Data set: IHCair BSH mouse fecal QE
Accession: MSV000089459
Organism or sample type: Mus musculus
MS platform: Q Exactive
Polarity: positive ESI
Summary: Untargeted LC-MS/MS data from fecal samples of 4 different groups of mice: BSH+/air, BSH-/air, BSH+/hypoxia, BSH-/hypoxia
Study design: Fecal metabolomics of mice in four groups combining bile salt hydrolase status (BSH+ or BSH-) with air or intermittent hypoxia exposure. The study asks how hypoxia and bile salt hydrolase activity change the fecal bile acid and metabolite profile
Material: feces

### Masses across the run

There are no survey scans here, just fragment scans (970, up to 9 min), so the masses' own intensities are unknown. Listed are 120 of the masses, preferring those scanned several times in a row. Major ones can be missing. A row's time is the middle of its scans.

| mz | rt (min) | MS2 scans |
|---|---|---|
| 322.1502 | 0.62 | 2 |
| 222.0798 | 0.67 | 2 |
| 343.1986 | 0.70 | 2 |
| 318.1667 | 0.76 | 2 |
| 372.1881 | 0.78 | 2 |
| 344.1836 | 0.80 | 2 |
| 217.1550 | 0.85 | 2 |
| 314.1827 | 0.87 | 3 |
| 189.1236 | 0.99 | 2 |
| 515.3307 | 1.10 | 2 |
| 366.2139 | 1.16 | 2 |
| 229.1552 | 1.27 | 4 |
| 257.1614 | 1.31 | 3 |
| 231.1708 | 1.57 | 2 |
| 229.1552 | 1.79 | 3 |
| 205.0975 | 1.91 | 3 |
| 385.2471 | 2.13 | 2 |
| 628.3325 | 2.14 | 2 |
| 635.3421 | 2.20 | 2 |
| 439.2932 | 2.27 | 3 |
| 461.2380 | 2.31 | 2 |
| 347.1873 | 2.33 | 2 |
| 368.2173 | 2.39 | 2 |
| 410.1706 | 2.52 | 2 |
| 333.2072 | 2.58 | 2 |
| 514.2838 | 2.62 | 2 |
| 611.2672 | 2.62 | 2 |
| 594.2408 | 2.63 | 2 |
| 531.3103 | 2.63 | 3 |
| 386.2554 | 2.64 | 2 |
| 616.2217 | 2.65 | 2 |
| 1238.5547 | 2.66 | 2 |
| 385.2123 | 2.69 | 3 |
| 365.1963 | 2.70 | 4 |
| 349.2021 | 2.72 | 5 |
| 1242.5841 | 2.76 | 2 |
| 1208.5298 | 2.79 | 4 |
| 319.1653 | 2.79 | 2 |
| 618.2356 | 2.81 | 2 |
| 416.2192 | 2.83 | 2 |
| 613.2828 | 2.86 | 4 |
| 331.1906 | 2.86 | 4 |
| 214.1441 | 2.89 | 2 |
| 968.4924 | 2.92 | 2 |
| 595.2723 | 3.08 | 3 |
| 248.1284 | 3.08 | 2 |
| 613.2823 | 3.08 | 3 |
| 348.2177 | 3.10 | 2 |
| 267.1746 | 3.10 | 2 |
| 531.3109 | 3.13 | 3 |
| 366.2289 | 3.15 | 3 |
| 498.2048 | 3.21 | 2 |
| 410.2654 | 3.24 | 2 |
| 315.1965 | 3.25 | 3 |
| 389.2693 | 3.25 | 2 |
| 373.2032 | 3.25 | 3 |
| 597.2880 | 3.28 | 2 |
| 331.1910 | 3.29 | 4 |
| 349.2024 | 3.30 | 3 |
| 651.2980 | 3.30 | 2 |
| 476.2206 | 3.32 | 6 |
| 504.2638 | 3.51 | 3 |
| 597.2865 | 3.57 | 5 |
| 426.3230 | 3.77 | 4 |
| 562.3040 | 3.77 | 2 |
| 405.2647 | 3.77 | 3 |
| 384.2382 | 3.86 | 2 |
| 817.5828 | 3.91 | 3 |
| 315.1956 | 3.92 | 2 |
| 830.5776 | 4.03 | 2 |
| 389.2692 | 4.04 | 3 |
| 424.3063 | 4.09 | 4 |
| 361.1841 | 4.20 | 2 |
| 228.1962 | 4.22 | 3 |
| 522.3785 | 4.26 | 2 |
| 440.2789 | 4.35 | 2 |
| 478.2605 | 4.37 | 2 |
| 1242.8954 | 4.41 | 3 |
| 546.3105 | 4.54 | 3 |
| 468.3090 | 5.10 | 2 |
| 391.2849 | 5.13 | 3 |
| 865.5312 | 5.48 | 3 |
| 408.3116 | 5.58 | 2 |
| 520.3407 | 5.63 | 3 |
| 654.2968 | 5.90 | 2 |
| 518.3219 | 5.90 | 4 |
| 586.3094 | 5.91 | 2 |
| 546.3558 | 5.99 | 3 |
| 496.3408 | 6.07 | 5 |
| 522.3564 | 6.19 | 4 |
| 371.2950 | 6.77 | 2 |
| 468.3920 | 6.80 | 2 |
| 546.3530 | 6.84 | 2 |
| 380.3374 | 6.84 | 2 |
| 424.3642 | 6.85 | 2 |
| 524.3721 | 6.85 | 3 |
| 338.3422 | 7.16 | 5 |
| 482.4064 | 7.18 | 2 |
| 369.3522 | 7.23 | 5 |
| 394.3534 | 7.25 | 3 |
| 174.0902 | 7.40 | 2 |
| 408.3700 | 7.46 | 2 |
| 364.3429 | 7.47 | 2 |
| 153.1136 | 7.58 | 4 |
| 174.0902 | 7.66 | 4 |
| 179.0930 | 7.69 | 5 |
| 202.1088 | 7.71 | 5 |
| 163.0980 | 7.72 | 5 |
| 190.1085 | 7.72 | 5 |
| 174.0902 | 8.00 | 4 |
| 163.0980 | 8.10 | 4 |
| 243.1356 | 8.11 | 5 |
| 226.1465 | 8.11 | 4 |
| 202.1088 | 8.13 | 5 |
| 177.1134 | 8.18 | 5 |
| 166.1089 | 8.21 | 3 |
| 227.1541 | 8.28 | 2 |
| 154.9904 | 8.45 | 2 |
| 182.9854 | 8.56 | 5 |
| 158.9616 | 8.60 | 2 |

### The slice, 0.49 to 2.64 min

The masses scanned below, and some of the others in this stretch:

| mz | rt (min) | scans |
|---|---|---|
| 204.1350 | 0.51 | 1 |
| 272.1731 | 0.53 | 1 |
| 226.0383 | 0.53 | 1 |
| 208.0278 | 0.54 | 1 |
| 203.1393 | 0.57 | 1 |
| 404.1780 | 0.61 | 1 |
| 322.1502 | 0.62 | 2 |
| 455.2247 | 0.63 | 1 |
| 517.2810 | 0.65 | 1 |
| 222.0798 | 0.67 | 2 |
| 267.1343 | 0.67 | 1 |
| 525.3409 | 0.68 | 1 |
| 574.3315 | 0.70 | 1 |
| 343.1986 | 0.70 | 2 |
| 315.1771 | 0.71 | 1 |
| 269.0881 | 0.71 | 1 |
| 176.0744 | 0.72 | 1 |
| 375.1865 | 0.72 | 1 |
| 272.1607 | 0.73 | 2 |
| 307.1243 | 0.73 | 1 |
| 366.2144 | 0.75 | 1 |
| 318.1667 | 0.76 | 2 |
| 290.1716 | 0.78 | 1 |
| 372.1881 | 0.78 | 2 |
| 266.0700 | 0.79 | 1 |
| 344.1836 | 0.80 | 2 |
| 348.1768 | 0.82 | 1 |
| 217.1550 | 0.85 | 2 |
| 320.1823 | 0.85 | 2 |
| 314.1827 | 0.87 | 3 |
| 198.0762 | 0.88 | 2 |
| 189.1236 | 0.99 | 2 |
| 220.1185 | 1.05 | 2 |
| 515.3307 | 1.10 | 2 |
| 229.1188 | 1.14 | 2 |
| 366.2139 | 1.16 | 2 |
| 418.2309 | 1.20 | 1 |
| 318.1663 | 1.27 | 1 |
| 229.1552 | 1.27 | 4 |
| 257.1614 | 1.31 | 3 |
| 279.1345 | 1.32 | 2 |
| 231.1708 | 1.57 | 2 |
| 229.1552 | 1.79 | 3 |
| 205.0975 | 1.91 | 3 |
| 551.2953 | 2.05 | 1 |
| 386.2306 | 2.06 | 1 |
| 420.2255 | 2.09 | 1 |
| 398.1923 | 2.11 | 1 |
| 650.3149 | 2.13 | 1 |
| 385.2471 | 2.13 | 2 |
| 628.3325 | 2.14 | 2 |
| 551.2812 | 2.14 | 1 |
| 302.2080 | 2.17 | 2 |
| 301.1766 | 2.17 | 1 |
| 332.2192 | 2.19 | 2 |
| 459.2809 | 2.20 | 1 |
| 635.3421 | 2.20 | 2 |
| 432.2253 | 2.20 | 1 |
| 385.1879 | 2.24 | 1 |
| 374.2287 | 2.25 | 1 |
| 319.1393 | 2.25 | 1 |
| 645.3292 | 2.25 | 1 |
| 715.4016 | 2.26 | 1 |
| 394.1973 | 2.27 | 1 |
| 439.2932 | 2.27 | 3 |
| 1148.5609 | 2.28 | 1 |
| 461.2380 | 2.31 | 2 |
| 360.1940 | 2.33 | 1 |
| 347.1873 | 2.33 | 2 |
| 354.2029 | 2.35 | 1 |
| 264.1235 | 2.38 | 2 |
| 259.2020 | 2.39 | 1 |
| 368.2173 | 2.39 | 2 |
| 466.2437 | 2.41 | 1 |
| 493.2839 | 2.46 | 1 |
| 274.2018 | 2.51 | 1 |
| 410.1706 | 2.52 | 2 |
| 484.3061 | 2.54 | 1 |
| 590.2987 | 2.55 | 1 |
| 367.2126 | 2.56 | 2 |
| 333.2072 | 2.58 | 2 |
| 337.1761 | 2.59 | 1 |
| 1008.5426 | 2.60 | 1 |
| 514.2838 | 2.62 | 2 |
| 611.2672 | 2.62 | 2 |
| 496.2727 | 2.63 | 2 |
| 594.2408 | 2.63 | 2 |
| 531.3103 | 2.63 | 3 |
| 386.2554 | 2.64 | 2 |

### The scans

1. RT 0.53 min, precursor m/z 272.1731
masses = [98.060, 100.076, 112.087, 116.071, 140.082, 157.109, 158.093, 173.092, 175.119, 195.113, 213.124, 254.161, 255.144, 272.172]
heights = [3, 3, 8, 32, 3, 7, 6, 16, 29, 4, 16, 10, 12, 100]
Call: Likely formula C11H21N5O3 ([M+H]+, ion C11H22N5O3+). Confidence 0.95. Class: Carboxylic acids and derivatives.
Annotated peaks: 98.060: C5H8NO+ loss of C6H14N4O2; 100.076: C5H10NO+ loss of C6H12N4O2; 112.087: C5H10N3+ loss of C6H12N2O3; 116.071: C5H10NO2+ loss of C6H12N4O; 140.082: C6H10N3O+ loss of C5H12N2O2; 157.109: C6H13N4O+ loss of C5H9NO2; 158.093: C6H12N3O2+ loss of C5H10N2O; 173.092: C7H13N2O3+ loss of C4H9N3; 175.119: C6H15N4O2+ loss of C5H7NO; 195.113: C10H15N2O2+ loss of CH7N3O; 213.124: C10H17N2O3+ loss of CH5N3; 254.161: C11H20N5O2+ loss of H2O; 272.172: C11H22N5O3+ precursor
Candidates for C11H21N5O3 [M+H]+, with the chance of each: NC(N)=NCCCC(N)C(=O)N1CCCC1C(=O)O, p=0.45; something else, p=0.55

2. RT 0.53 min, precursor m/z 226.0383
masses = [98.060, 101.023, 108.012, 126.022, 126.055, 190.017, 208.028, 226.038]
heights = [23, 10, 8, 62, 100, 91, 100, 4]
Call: [M+H]+ of C6H11NO6S, probably succinoyltaurine, O=C(O)CCC(=O)NCCS(=O)(=O)O. Confidence 0.78.
Annotated peaks: 98.060: C5H8NO+ loss of CH4O5S; 101.023: C4H5O3+ (piece *C(=O)CCC(=O)O); 108.012: C2H6NO2S+ loss of C4H6O4; 126.022: C2H8NO3S+ loss of C4H4O3; 126.055: C6H8NO2+; 190.017: C6H8NO4S+ loss of 2 H2O; 208.028: C6H10NO5S+ loss of H2O; 226.038: C6H12NO6S+ precursor
Candidates for C6H11NO6S [M+H]+, with the chance of each: succinoyltaurine, O=C(O)CCC(=O)NCCS(=O)(=O)O, p=0.78; something else, p=0.22

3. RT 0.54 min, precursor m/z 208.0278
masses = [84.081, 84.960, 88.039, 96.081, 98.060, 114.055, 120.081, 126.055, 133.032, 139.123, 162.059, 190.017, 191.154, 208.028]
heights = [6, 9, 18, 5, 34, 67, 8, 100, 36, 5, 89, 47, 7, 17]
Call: Elutes with scan 2, and the two masses fit one molecule, C6H11NO6S, as [M+H]+ there and [M+H-H2O]+ here. That would make the ion C6H10NO5S+.
Annotated peaks: 84.081: C5H10N+ loss of CO5S; 88.039: C3H6NO2+ loss of C3H4O3S; 98.060: C5H8NO+ loss of CH2O4S; 114.055: C5H8NO2+ loss of CH2O3S; 126.055: C6H8NO2+ loss of H2O3S; 133.032: C5H9O2S+ loss of CHNO3; 190.017: C6H8NO4S+ loss of H2O; 208.028: C6H10NO5S+ precursor

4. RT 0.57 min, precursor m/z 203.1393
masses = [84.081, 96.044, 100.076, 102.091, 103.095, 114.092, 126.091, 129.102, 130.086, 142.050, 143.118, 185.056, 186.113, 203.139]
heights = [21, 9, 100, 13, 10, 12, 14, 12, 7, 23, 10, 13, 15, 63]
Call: Composition C9H19N2O3+; not identified further. Confidence 0.99.
Annotated peaks: 84.081: C5H10N+ loss of C4H9NO3; 96.044: C5H6NO+; 100.076: C5H10NO+ loss of C4H9NO2; 102.091: C5H12NO+ loss of C4H7NO2; 114.092: C6H12NO+ loss of C3H7NO2; 126.091: C7H12NO+ loss of C2H7NO2; 129.102: C6H13N2O+ loss of C3H6O2; 130.086: C6H12NO2+ loss of C3H7NO; 143.118: C7H15N2O+ loss of C2H4O2; 186.113: C9H16NO3+ loss of NH3; 203.139: C9H19N2O3+ precursor
Candidates for C9H18N2O3 [M+H]+, with the chance of each: N-Acetylisoputreanine, CC(=O)NCCCNCCCC(=O)O, p=0.06; N6-Propionyl-lysine, CCC(=O)NCCCCC(N)C(=O)O, p=0.04; something else, p=0.90

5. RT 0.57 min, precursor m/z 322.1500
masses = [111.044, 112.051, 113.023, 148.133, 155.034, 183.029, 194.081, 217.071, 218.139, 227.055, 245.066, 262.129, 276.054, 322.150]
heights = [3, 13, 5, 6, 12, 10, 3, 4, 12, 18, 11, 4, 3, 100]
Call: Composition C13H24NO8+; not identified further. Confidence 0.92. Class: Carboxylic acids and derivatives.
Annotated peaks: 111.044: C6H7O2+; 113.023: C5H5O3+; 148.133: C7H18NO2+ loss of C6H6O6; 155.034: C7H7O4+; 194.081: C10H12NO3+; 217.071: C9H13O6+ loss of C4H11NO2; 218.139: C10H20NO4+ loss of C3H4O4; 227.055: C10H11O6+; 245.066: C10H13O7+; 262.129: C11H20NO6+ loss of C2H4O2; 322.150: C13H24NO8+ precursor
Candidates for C13H24NO8 [M]+, with the chance of each: C[N+](C)(C)CCOCCOC(=O)CC(O)(CC(=O)O)C(=O)O (in silico), p=0.23; something else, p=0.77

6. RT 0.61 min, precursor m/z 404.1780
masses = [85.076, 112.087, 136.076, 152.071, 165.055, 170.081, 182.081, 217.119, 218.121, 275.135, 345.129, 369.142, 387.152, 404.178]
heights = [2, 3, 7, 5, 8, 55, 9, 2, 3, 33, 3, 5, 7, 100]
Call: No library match. Ranked ion formulas (unconfirmed): C15H26N5O8+ 0.79. If right, neutral C15H25N5O8, [M+H]+. Assuming C15H26N5O8+: fragment formulas: 387.152 C15H23N4O8+, 369.142 C15H21N4O7+, 345.129 C14H21N2O8+, 275.135 C10H19N4O5+, 217.119 C9H17N2O4+, 182.081 C9H12NO3+, 170.081 C8H12NO3+, 165.055 C9H9O3+, 152.071 C8H10NO2+, 136.076 C8H10NO+, 112.087 C5H10N3+, 85.076 C4H9N2+. Losses from the precursor: NH3 to 387.152, C5H7NO3 to 275.135.

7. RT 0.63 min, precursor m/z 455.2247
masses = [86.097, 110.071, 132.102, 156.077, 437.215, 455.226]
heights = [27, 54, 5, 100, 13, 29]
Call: Likely formula C19H30N6O7 ([M+H]+, ion C19H31N6O7+). Confidence 0.98.
Annotated peaks: 86.097: C5H12N+; 110.071: C5H8N3+; 132.102: C6H14NO2+; 156.077: C6H10N3O2+; 437.215: C19H29N6O6+ loss of H2O; 455.226: C19H31N6O7+ precursor

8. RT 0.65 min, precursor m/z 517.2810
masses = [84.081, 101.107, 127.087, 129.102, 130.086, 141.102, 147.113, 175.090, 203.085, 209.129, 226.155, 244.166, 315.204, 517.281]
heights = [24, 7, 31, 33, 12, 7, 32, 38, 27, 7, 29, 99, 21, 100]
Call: Likely formula C22H40N6O6S ([M+H]+, ion C22H41N6O6S+). Confidence 0.99.
Annotated peaks: 84.081: C5H10N+; 101.107: C5H13N2+; 127.087: C6H11N2O+; 129.102: C6H13N2O+; 130.086: C6H12NO2+; 141.102: C7H13N2O+; 147.113: C6H15N2O2+; 175.090: C7H15N2OS+; 209.129: C11H17N2O2+; 226.155: C11H20N3O2+; 244.166: C11H22N3O3+; 315.204: C14H27N4O4+; 517.281: C22H41N6O6S+ precursor
Candidates for C22H40N6O6S [M+H]+, with the chance of each: CSCCC(NC(=O)C(C)N)C(=O)NC(C)C(=O)N1CCCC1C(=O)NC(CCCCN)C(=O)O (in silico), p=0.19; something else, p=0.81

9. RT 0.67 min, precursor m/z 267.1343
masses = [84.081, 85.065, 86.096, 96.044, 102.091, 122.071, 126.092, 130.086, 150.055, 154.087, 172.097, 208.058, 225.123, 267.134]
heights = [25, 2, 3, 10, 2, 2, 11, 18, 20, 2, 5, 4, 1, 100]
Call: Composition C13H19N2O4+; not identified further. Confidence 0.96. Class: Carboxylic acids and derivatives.
Annotated peaks: 84.081: C5H10N+ loss of C8H9NO4; 85.065: C5H9O+ loss of C8H10N2O3; 86.096: C5H12N+ loss of C8H7NO4; 96.044: C5H6NO+ loss of C8H13NO3; 102.091: C5H12NO+ loss of C8H7NO3; 126.092: C7H12NO+ loss of C6H7NO3; 130.086: C6H12NO2+ loss of C7H7NO2; 150.055: C8H8NO2+ loss of C5H11NO2; 154.087: C8H12NO2+ loss of C5H7NO2; 172.097: C8H14NO3+ loss of C5H5NO; 225.123: C11H17N2O3+ loss of C2H2O; 267.134: C13H19N2O4+ precursor
Candidates for C13H18N2O4 [M+H]+, with the chance of each: CC(=O)NC(CCCCn1ccc(=O)cc1)C(=O)O (in silico), p=0.12; CC(=O)NC(CCCC[n+]1cccc(O)c1)C(=O)[O-] (in silico), p=0.03; something else, p=0.85

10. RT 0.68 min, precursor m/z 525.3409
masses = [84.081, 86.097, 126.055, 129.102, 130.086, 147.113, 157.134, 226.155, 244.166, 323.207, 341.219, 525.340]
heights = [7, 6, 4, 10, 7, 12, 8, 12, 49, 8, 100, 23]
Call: Likely formula C25H44N6O6 ([M+H]+, ion C25H45N6O6+). Confidence 0.99. Class: Polypeptides.
Annotated peaks: 84.081: C5H10N+; 86.097: C5H12N+; 126.055: C6H8NO2+; 129.102: C6H13N2O+; 130.086: C6H12NO2+; 147.113: C6H15N2O2+; 157.134: C8H17N2O+; 226.155: C11H20N3O2+; 244.166: C11H22N3O3+; 323.207: C16H27N4O3+; 341.219: C16H29N4O4+ loss of C9H16N2O2; 525.340: C25H45N6O6+ precursor
Candidates for C25H44N6O6 [M+H]+, with the chance of each: CCC(C)C(NC(=O)C(C)N)C(=O)N1CCCC1C(=O)N1CCCC1C(=O)NC(CCCCN)C(=O)O (in silico), p=0.15; CC(C)CC(NC(=O)C(C)N)C(=O)N1CCCC1C(=O)N1CCCC1C(=O)NC(CCCCN)C(=O)O (in silico), p=0.09; something else, p=0.76

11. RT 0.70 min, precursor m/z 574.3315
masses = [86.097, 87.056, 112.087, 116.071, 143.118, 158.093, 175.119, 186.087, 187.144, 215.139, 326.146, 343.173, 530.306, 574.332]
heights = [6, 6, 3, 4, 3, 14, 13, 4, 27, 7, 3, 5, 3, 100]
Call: Likely formula C23H43N9O8 ([M+H]+, ion C23H44N9O8+). Confidence 0.97.
Annotated peaks: 86.097: C5H12N+; 87.056: C3H7N2O+; 112.087: C5H10N3+; 116.071: C5H10NO2+; 143.118: C7H15N2O+; 158.093: C6H12N3O2+; 175.119: C6H15N4O2+; 186.087: C7H12N3O3+; 187.144: C9H19N2O2+; 215.139: C10H19N2O3+; 326.146: C13H20N5O5+; 343.173: C13H23N6O5+; 530.306: C21H40N9O7+ loss of C2H4O; 574.332: C23H44N9O8+ precursor
Candidates for C23H43N9O8 [M+H]+, with the chance of each: CC(C)CC(NC(=O)C(N)C(C)O)C(=O)NC(CC(N)=O)C(=O)NC(C)C(=O)NC(CCCNC(=N)N)C(=O)O (in silico), p=0.13; something else, p=0.87

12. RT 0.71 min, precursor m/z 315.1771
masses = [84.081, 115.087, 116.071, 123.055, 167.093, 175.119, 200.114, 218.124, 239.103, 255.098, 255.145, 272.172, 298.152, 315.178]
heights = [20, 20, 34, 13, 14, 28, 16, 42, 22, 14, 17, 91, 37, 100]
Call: Likely formula C12H22N6O4 ([M+H]+, ion C12H23N6O4+). Confidence 0.96. Class: Polypeptides.
Annotated peaks: 84.081: C5H10N+; 115.087: C5H11N2O+; 116.071: C5H10NO2+ loss of C7H13N5O2; 123.055: C6H7N2O+ loss of C6H16N4O3; 167.093: C7H11N4O+ loss of C5H12N2O3; 175.119: C6H15N4O2+ loss of C6H8N2O2; 200.114: C7H14N5O2+ loss of C5H9NO2; 218.124: C7H16N5O3+ loss of C5H7NO; 255.098: C9H13N5O4+•; 255.145: C11H19N4O3+ loss of CH4N2O; 272.172: C11H22N5O3+ loss of HNCO; 298.152: C12H20N5O4+ loss of NH3; 315.178: C12H23N6O4+ precursor

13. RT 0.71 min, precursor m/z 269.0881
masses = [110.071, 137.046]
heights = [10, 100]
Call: [M+H]+ of C10H12N4O5, probably Inosine, O=c1nc[nH]c2c1ncn2C1OC(CO)C(O)C1O. Confidence 0.86.
Annotated peaks: 110.071: C5H8N3+ loss of C5H5NO5; 137.046: C5H5N4O+ (piece *n1cnc2c(=O)nc[nH]c21)
Candidates for C10H12N4O5 [M+H]+, with the chance of each: Inosine, O=c1nc[nH]c2c1ncn2C1OC(CO)C(O)C1O, p=0.86; something else, p=0.14

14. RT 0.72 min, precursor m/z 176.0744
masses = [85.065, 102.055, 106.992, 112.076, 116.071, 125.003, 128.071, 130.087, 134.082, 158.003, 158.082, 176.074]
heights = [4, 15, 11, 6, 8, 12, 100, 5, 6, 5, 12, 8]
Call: Composition C7H14NO2S+; not identified further. Possibly formed in the source. Confidence 0.96.
Annotated peaks: 85.065: C5H9O+ loss of C2H5NOS; 102.055: C4H8NO2+ loss of C3H6S; 112.076: C6H10NO+ loss of CH4OS; 116.071: C5H10NO2+ loss of C2H4S; 128.071: C6H10NO2+ loss of CH4S; 130.087: C6H12NO2+ loss of CH2S; 176.074: C7H14NO2S+ precursor

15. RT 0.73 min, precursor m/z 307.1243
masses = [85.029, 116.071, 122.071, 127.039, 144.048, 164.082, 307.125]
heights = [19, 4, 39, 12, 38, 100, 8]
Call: Likely formula C14H19N4O2S ([M]+, ion C14H19N4O2S+). Confidence 0.95. Class: Diazines.
Annotated peaks: 85.029: C4H5O2+; 116.071: C5H10NO2+ loss of C9H9N3S; 122.071: C6H8N3+ loss of C8H11NO2S; 144.048: C6H10NOS+ loss of C8H9N3O; 164.082: C8H10N3O+ loss of C6H9NOS; 307.125: C14H19N4O2S+ precursor
Candidates for C14H19N4O2S [M]+, with the chance of each: CC(=O)Nc1nc(C)ncc1C[n+]1csc(CCO)c1C (in silico), p=0.20; CC(=O)OCCc1sc[n+](Cc2cnc(C)nc2N)c1C, p=0.09; CC(=O)Nc1ccc(C[n+]2csc(CCO)c2C)c(N)n1, p=0.03; something else, p=0.68

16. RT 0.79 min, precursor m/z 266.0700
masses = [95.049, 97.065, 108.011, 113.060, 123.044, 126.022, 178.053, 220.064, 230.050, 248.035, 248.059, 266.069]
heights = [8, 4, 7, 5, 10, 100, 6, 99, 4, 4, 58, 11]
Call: Likely formula C9H15NO6S ([M+H]+, ion C9H16NO6S+). Confidence 0.86.
Annotated peaks: 95.049: C6H7O+ loss of C3H9NO5S; 97.065: C6H9O+ loss of C3H7NO5S; 108.011: C2H6NO2S+ loss of C7H10O4; 113.060: C6H9O2+ loss of C3H7NO4S; 123.044: C7H7O2+; 126.022: C2H8NO3S+ loss of C7H8O3; 178.053: C6H12NO3S+ loss of C3H4O3; 220.064: C8H14NO4S+ loss of CH2O2; 248.059: C9H14NO5S+ loss of H2O; 266.069: C9H16NO6S+ precursor
Candidates for C9H15NO6S [M+H]+, with the chance of each: O=C(O)CC=CCCC(=O)NCCS(=O)(=O)O (in silico), p=0.10; something else, p=0.90

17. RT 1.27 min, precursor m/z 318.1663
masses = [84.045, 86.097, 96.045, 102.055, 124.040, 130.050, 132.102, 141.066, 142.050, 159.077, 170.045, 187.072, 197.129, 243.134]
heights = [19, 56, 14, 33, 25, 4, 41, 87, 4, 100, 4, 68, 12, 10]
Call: [M+H]+ of C13H23N3O6; a weak lead is Gly-Glu-Leu, CC(C)CC(NC(=O)C(CCC(=O)O)NC(=O)CN)C(=O)O or something close to it. Confidence 0.51. Class: Carboxylic acids and derivatives.
Annotated peaks: 84.045: C4H6NO+; 86.097: C5H12N+; 96.045: C5H6NO+; 102.055: C4H8NO2+; 124.040: C6H6NO2+ loss of C7H18N2O4; 130.050: C5H8NO3+ loss of C8H16N2O3; 132.102: C6H14NO2+ loss of C7H10N2O4; 141.066: C6H9N2O2+ loss of C7H15NO4; 142.050: C6H8NO3+ loss of C7H16N2O3; 159.077: C6H11N2O3+ loss of C7H13NO3; 170.045: C7H8NO4+ loss of C6H16N2O2; 187.072: C7H11N2O4+ loss of C6H13NO2; 197.129: C10H17N2O2+ loss of C3H7NO4; 243.134: C11H19N2O4+ loss of C2H5NO2
Candidates for C13H23N3O6 [M+H]+, with the chance of each: Gly-Glu-Leu, CC(C)CC(NC(=O)C(CCC(=O)O)NC(=O)CN)C(=O)O, p=0.33; Gly-Glu-Ile, CCC(C)C(NC(=O)C(CCC(=O)O)NC(=O)CN)C(=O)O, p=0.09; something else, p=0.58

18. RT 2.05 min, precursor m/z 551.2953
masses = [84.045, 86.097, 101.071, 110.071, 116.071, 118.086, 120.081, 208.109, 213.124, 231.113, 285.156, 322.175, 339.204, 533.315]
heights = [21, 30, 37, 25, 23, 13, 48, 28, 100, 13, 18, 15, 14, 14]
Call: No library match. Formula: undetermined. Low-mass fragments fit 120.081 C8H10N+, 118.086 C5H12NO2+, 116.071 C5H10NO2+, 110.071 C5H8N3+, 101.071 C4H9N2O+, 86.097 C5H12N+, 84.045 C4H6NO+. Possible markers: 120.081 (phenylalanine immonium), 110.071 (histidine immonium), 86.097 (leucine or isoleucine immonium).

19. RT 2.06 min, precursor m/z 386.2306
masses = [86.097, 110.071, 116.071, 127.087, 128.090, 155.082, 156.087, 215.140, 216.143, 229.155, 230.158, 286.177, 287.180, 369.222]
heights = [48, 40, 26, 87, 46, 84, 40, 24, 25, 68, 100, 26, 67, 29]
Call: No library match. Formula: undetermined. Low-mass fragments fit 155.082 C7H11N2O2+, 127.087 C6H11N2O+, 116.071 C5H10NO2+, 110.071 C5H8N3+, 86.097 C5H12N+. Possible markers: 110.071 (histidine immonium), 86.097 (leucine or isoleucine immonium).

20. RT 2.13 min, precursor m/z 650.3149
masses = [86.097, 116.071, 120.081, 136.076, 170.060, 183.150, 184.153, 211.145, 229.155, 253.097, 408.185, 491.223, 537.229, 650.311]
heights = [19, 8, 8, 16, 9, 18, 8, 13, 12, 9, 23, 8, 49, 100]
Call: Likely formula C27H45N7O10 ([M+Na]+, ion C27H45N7NaO10+). This scan alone may not settle the call. Confidence 0.79.
Annotated peaks: 86.097: C5H12N+; 116.071: C5H10NO2+; 120.081: C8H10N+; 136.076: C8H10NO+; 170.060: C11H8NO+; 183.150: C10H19N2O+; 211.145: C11H19N2O2+; 229.155: C11H21N2O3+; 253.097: C15H13N2O2+; 491.223: C20H32N6NaO7+ loss of C7H13NO3; 650.311: C27H45N7NaO10+ precursor

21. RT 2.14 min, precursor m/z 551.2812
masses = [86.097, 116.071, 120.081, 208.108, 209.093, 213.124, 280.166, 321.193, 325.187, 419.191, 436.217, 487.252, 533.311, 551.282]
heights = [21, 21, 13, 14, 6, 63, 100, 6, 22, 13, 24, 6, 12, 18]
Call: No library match. Formula: undetermined. Low-mass fragments fit 120.081 C8H10N+, 116.071 C5H10NO2+, 86.097 C5H12N+. Possible markers: 86.097 (leucine or isoleucine immonium).

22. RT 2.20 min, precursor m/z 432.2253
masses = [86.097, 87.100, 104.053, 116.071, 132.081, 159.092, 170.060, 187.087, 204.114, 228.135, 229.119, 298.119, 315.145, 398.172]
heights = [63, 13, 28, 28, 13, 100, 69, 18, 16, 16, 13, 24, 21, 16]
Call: Ion formula probably C21H30N5O5+. Confidence 0.54.
Annotated peaks: 86.097: C5H12N+; 116.071: C5H10NO2+; 132.081: C9H10N+; 159.092: C10H11N2+; 170.060: C11H8NO+; 187.087: C11H11N2O+; 204.114: C11H14N3O+; 228.135: C10H18N3O3+; 229.119: C10H17N2O4+; 298.119: C16H16N3O3+ loss of C5H14N2O2; 315.145: C16H19N4O3+ loss of C5H11NO2

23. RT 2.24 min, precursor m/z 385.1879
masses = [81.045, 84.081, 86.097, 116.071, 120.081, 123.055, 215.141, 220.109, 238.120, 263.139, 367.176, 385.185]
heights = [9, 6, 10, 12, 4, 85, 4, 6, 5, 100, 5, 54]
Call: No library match. Ranked ion formulas (unconfirmed): C20H25N4O4+ 0.66. If right, neutral C20H24N4O4, [M+H]+. Assuming C20H25N4O4+: assigned ions: 367.176 C20H23N4O3+, 263.139 C14H19N2O3+, 220.109 C11H14N3O2+, 123.055 C6H7N2O+, 120.081 C8H10N+, 116.071 C5H10NO2+, 86.097 C5H12N+, 84.081 C5H10N+, 81.045 C4H5N2+.

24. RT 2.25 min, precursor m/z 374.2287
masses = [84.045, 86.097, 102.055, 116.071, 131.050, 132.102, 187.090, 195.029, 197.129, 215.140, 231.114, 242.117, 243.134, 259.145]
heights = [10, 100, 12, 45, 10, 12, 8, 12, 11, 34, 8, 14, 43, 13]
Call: Likely formula C17H31N3O6 ([M+H]+, ion C17H32N3O6+). Confidence 0.77.
Annotated peaks: 84.045: C4H6NO+; 86.097: C5H12N+; 102.055: C4H8NO2+; 116.071: C5H10NO2+; 131.050: C9H7O+; 132.102: C6H14NO2+; 195.029: C9H7O5+; 197.129: C10H17N2O2+ loss of C7H15NO4; 215.140: C10H19N2O3+ loss of C7H13NO3; 242.117: C15H16NO2+; 243.134: C11H19N2O4+ loss of C6H13NO2; 259.145: C15H19N2O2+
Candidates for C17H31N3O6 [M+H]+, with the chance of each: Leu-Glu-Ile, CCC(C)C(NC(=O)C(CCC(=O)O)NC(=O)C(N)CC(C)C)C(=O)O, p=0.10; Ile-Glu-Ile, CCC(C)C(N)C(=O)NC(CCC(=O)O)C(=O)NC(C(=O)O)C(C)CC, p=0.10; Ile-Glu-Leu, CCC(C)C(N)C(=O)NC(CCC(=O)O)C(=O)NC(CC(C)C)C(=O)O, p=0.08; Leu-Glu-Leu, CC(C)CC(N)C(=O)NC(CCC(=O)O)C(=O)NC(CC(C)C)C(=O)O, p=0.07; Glu-Ile-Leu, CCC(C)C(NC(=O)C(N)CCC(=O)O)C(=O)NC(CC(C)C)C(=O)O, p=0.07; something else, p=0.58

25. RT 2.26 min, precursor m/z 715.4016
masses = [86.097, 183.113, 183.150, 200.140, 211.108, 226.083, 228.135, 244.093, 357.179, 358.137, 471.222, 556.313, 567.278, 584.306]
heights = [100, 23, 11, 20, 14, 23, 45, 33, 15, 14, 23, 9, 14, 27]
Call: Ion formula probably C31H55N8O11+. Confidence 0.74.
Annotated peaks: 86.097: C5H12N+; 183.113: C9H15N2O2+; 183.150: C10H19N2O+; 200.140: C9H18N3O2+; 211.108: C10H15N2O3+; 226.083: C9H12N3O4+; 228.135: C10H18N3O3+; 244.093: C9H14N3O5+

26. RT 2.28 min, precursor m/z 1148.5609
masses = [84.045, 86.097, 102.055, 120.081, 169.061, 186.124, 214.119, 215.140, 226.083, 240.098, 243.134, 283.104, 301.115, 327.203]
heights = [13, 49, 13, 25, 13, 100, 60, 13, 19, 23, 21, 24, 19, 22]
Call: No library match. Formula: undetermined. Low-mass fragments fit 169.061 C7H9N2O3+, 120.081 C8H10N+, 102.055 C4H8NO2+, 86.097 C5H12N+, 84.045 C4H6NO+. Possible markers: 120.081 (phenylalanine immonium), 86.097 (leucine or isoleucine immonium).

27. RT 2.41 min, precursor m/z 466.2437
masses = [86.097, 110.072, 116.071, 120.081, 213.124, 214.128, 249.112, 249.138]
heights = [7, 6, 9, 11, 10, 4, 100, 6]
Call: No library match. Formula: undetermined. Low-mass fragments fit 120.081 C8H10N+, 116.071 C5H10NO2+, 110.072 C5H8N3+, 86.097 C5H12N+.

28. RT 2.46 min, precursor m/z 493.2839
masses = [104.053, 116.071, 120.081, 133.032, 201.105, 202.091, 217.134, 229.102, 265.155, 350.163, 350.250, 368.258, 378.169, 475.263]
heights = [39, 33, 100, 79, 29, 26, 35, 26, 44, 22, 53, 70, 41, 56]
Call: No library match. Formula: undetermined. Low-mass fragments fit 120.081 C8H10N+, 116.071 C5H10NO2+. Possible markers: 120.081 (phenylalanine immonium).

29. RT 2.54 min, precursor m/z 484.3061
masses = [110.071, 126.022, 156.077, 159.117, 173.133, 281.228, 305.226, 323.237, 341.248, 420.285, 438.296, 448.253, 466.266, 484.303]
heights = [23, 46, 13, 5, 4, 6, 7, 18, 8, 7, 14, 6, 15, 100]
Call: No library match. Formula: undetermined. Losses from the precursor: C8H13NO5 to 281.228. Low-mass fragments fit 173.133 C13H17+, 159.117 C12H15+, 156.077 C6H10N3O2+, 110.071 C5H8N3+. Possible markers: 110.071 (histidine immonium).

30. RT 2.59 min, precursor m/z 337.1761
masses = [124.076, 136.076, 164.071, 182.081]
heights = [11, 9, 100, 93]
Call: Composition C17H25N2O5+; not identified further. This ion alone may not settle the call. Confidence 0.95.
Annotated peaks: 124.076: C7H10NO+; 136.076: C8H10NO+; 164.071: C9H10NO2+ loss of C8H15NO3; 182.081: C9H12NO3+ loss of C8H13NO2

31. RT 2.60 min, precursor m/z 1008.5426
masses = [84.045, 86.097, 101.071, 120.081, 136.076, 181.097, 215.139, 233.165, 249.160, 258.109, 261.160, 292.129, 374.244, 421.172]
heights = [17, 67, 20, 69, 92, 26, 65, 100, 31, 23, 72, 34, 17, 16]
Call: Likely formula C50H73N9O13 ([M+H]+, ion C50H74N9O13+). Confidence 0.92.
Annotated peaks: 84.045: C4H6NO+; 86.097: C5H12N+; 101.071: C4H9N2O+; 120.081: C8H10N+; 136.076: C8H10NO+; 181.097: C9H13N2O2+; 215.139: C10H19N2O3+; 233.165: C14H21N2O+; 249.160: C14H21N2O2+; 258.109: C10H16N3O5+; 261.160: C15H21N2O2+; 292.129: C14H18N3O4+; 374.244: C21H32N3O3+

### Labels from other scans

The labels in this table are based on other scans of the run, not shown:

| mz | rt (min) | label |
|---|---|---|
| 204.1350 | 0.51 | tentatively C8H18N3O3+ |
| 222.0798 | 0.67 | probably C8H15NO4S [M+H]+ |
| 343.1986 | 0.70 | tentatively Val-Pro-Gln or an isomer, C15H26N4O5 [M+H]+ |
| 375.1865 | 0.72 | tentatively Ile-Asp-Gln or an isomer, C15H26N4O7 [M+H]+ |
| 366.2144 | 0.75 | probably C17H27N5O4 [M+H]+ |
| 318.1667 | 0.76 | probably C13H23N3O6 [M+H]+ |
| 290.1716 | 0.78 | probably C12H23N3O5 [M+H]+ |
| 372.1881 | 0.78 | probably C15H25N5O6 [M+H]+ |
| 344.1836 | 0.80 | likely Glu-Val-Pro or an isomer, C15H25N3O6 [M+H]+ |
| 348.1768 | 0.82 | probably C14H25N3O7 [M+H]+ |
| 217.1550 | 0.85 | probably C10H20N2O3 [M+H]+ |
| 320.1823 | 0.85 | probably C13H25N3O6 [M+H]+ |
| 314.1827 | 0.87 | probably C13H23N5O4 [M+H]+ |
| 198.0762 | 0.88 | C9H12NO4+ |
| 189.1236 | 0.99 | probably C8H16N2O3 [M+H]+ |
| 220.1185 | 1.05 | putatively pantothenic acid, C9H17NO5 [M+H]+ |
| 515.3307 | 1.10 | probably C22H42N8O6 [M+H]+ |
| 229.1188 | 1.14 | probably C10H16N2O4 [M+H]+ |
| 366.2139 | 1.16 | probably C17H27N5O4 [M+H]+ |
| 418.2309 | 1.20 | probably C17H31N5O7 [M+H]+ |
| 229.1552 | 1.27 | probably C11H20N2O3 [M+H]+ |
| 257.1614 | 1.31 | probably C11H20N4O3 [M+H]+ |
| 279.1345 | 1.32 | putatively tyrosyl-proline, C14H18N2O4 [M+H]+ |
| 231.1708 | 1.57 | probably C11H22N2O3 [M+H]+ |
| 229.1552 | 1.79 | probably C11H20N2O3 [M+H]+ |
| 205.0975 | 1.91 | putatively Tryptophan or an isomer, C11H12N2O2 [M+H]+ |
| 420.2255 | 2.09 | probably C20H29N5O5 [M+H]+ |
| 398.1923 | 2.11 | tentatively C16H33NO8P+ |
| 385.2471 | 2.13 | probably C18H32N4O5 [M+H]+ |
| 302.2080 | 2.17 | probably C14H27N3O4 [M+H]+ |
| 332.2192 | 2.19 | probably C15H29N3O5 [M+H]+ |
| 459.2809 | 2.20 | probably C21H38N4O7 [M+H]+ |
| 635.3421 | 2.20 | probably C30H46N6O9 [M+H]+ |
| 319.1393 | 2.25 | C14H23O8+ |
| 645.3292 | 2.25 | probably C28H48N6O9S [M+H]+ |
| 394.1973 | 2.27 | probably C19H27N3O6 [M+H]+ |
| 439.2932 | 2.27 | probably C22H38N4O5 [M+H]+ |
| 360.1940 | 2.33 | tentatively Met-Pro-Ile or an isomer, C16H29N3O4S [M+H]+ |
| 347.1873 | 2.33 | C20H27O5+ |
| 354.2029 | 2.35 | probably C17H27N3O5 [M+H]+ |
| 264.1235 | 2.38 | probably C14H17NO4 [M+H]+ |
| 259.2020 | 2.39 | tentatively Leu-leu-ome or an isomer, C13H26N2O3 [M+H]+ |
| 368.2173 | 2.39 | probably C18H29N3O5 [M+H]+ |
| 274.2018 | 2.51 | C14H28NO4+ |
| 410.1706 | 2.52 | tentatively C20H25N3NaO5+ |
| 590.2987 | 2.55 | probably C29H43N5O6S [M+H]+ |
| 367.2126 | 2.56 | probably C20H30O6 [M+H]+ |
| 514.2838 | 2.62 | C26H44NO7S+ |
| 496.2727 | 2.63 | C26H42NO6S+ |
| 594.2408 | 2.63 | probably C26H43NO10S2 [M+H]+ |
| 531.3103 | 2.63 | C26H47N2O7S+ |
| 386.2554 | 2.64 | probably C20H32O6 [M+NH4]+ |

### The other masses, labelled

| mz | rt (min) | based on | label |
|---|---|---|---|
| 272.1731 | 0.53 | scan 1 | probably C11H21N5O3 [M+H]+ |
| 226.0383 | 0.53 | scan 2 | likely succinoyltaurine, C6H11NO6S [M+H]+ |
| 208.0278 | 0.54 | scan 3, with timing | probably [M+H-H2O]+ of the molecule that gives 226.0383 (likely succinoyltaurine) |
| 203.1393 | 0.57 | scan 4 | C9H19N2O3+ |
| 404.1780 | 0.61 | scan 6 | unassigned |
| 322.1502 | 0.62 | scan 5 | C13H24NO8+ |
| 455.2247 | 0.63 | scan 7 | probably C19H30N6O7 [M+H]+ |
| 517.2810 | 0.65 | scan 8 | probably C22H40N6O6S [M+H]+ |
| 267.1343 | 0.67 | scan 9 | C13H19N2O4+ |
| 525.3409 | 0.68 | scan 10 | probably C25H44N6O6 [M+H]+ |
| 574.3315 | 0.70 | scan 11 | probably C23H43N9O8 [M+H]+ |
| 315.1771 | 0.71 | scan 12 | probably C12H22N6O4 [M+H]+ |
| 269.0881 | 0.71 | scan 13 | likely Inosine, C10H12N4O5 [M+H]+ |
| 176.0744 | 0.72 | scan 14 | probably C7H14NO2S+ |
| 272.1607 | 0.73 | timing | probably [M+H-H2O]+ of the molecule that gives 290.1716 (C12H23N3O5) |
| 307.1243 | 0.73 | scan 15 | probably C14H19N4O2S [M]+ |
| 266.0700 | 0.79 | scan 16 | probably C9H15NO6S [M+H]+ |
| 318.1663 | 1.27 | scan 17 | tentatively Gly-Glu-Leu or an isomer, C13H23N3O6 [M+H]+ |
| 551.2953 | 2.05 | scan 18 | unassigned |
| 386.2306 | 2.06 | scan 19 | unassigned |
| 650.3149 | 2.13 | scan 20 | probably C27H45N7O10 [M+Na]+ |
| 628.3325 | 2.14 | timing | probably [M+H]+ of the molecule that gives 650.3149 (C27H45N7O10) |
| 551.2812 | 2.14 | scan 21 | unassigned |
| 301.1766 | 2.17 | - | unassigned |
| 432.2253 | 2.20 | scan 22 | tentatively C21H30N5O5+ |
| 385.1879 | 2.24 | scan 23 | unassigned |
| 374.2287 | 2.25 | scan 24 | probably C17H31N3O6 [M+H]+ |
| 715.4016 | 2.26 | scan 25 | tentatively C31H55N8O11+ |
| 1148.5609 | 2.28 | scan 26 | unassigned |
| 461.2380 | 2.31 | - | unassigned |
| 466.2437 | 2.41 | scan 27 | unassigned |
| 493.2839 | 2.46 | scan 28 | unassigned |
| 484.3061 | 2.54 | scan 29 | unassigned |
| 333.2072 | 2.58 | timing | probably [M+H-2H2O]+ of the molecule that gives 386.2554 (C20H32O6) |
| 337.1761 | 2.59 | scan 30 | probably C17H25N2O5+ |
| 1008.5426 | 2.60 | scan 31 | probably C50H73N9O13 [M+H]+ |
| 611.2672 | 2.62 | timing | probably [M+NH4]+ of the molecule that gives 594.2408 (C26H43NO10S2) |

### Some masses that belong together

- At 0.53 min, 2 masses probably come from one molecule, likely succinoyltaurine (C6H11NO6S): 226.0383 [M+H]+ and 208.0278 [M+H-H2O]+.
- At 0.78 min, 2 masses probably come from one molecule, C12H23N3O5: 290.1716 [M+H]+ and 272.1607 [M+H-H2O]+.
- At 2.13 min, 2 masses probably come from one molecule, C27H45N7O10: 650.3149 [M+Na]+ and 628.3325 [M+H]+.
- At 2.63 min, 2 masses probably come from one molecule, C26H43NO10S2: 594.2408 [M+H]+ and 611.2672 [M+NH4]+.
- At 2.64 min, 2 masses probably come from one molecule, C20H32O6: 386.2554 [M+NH4]+ and 333.2072 [M+H-2H2O]+.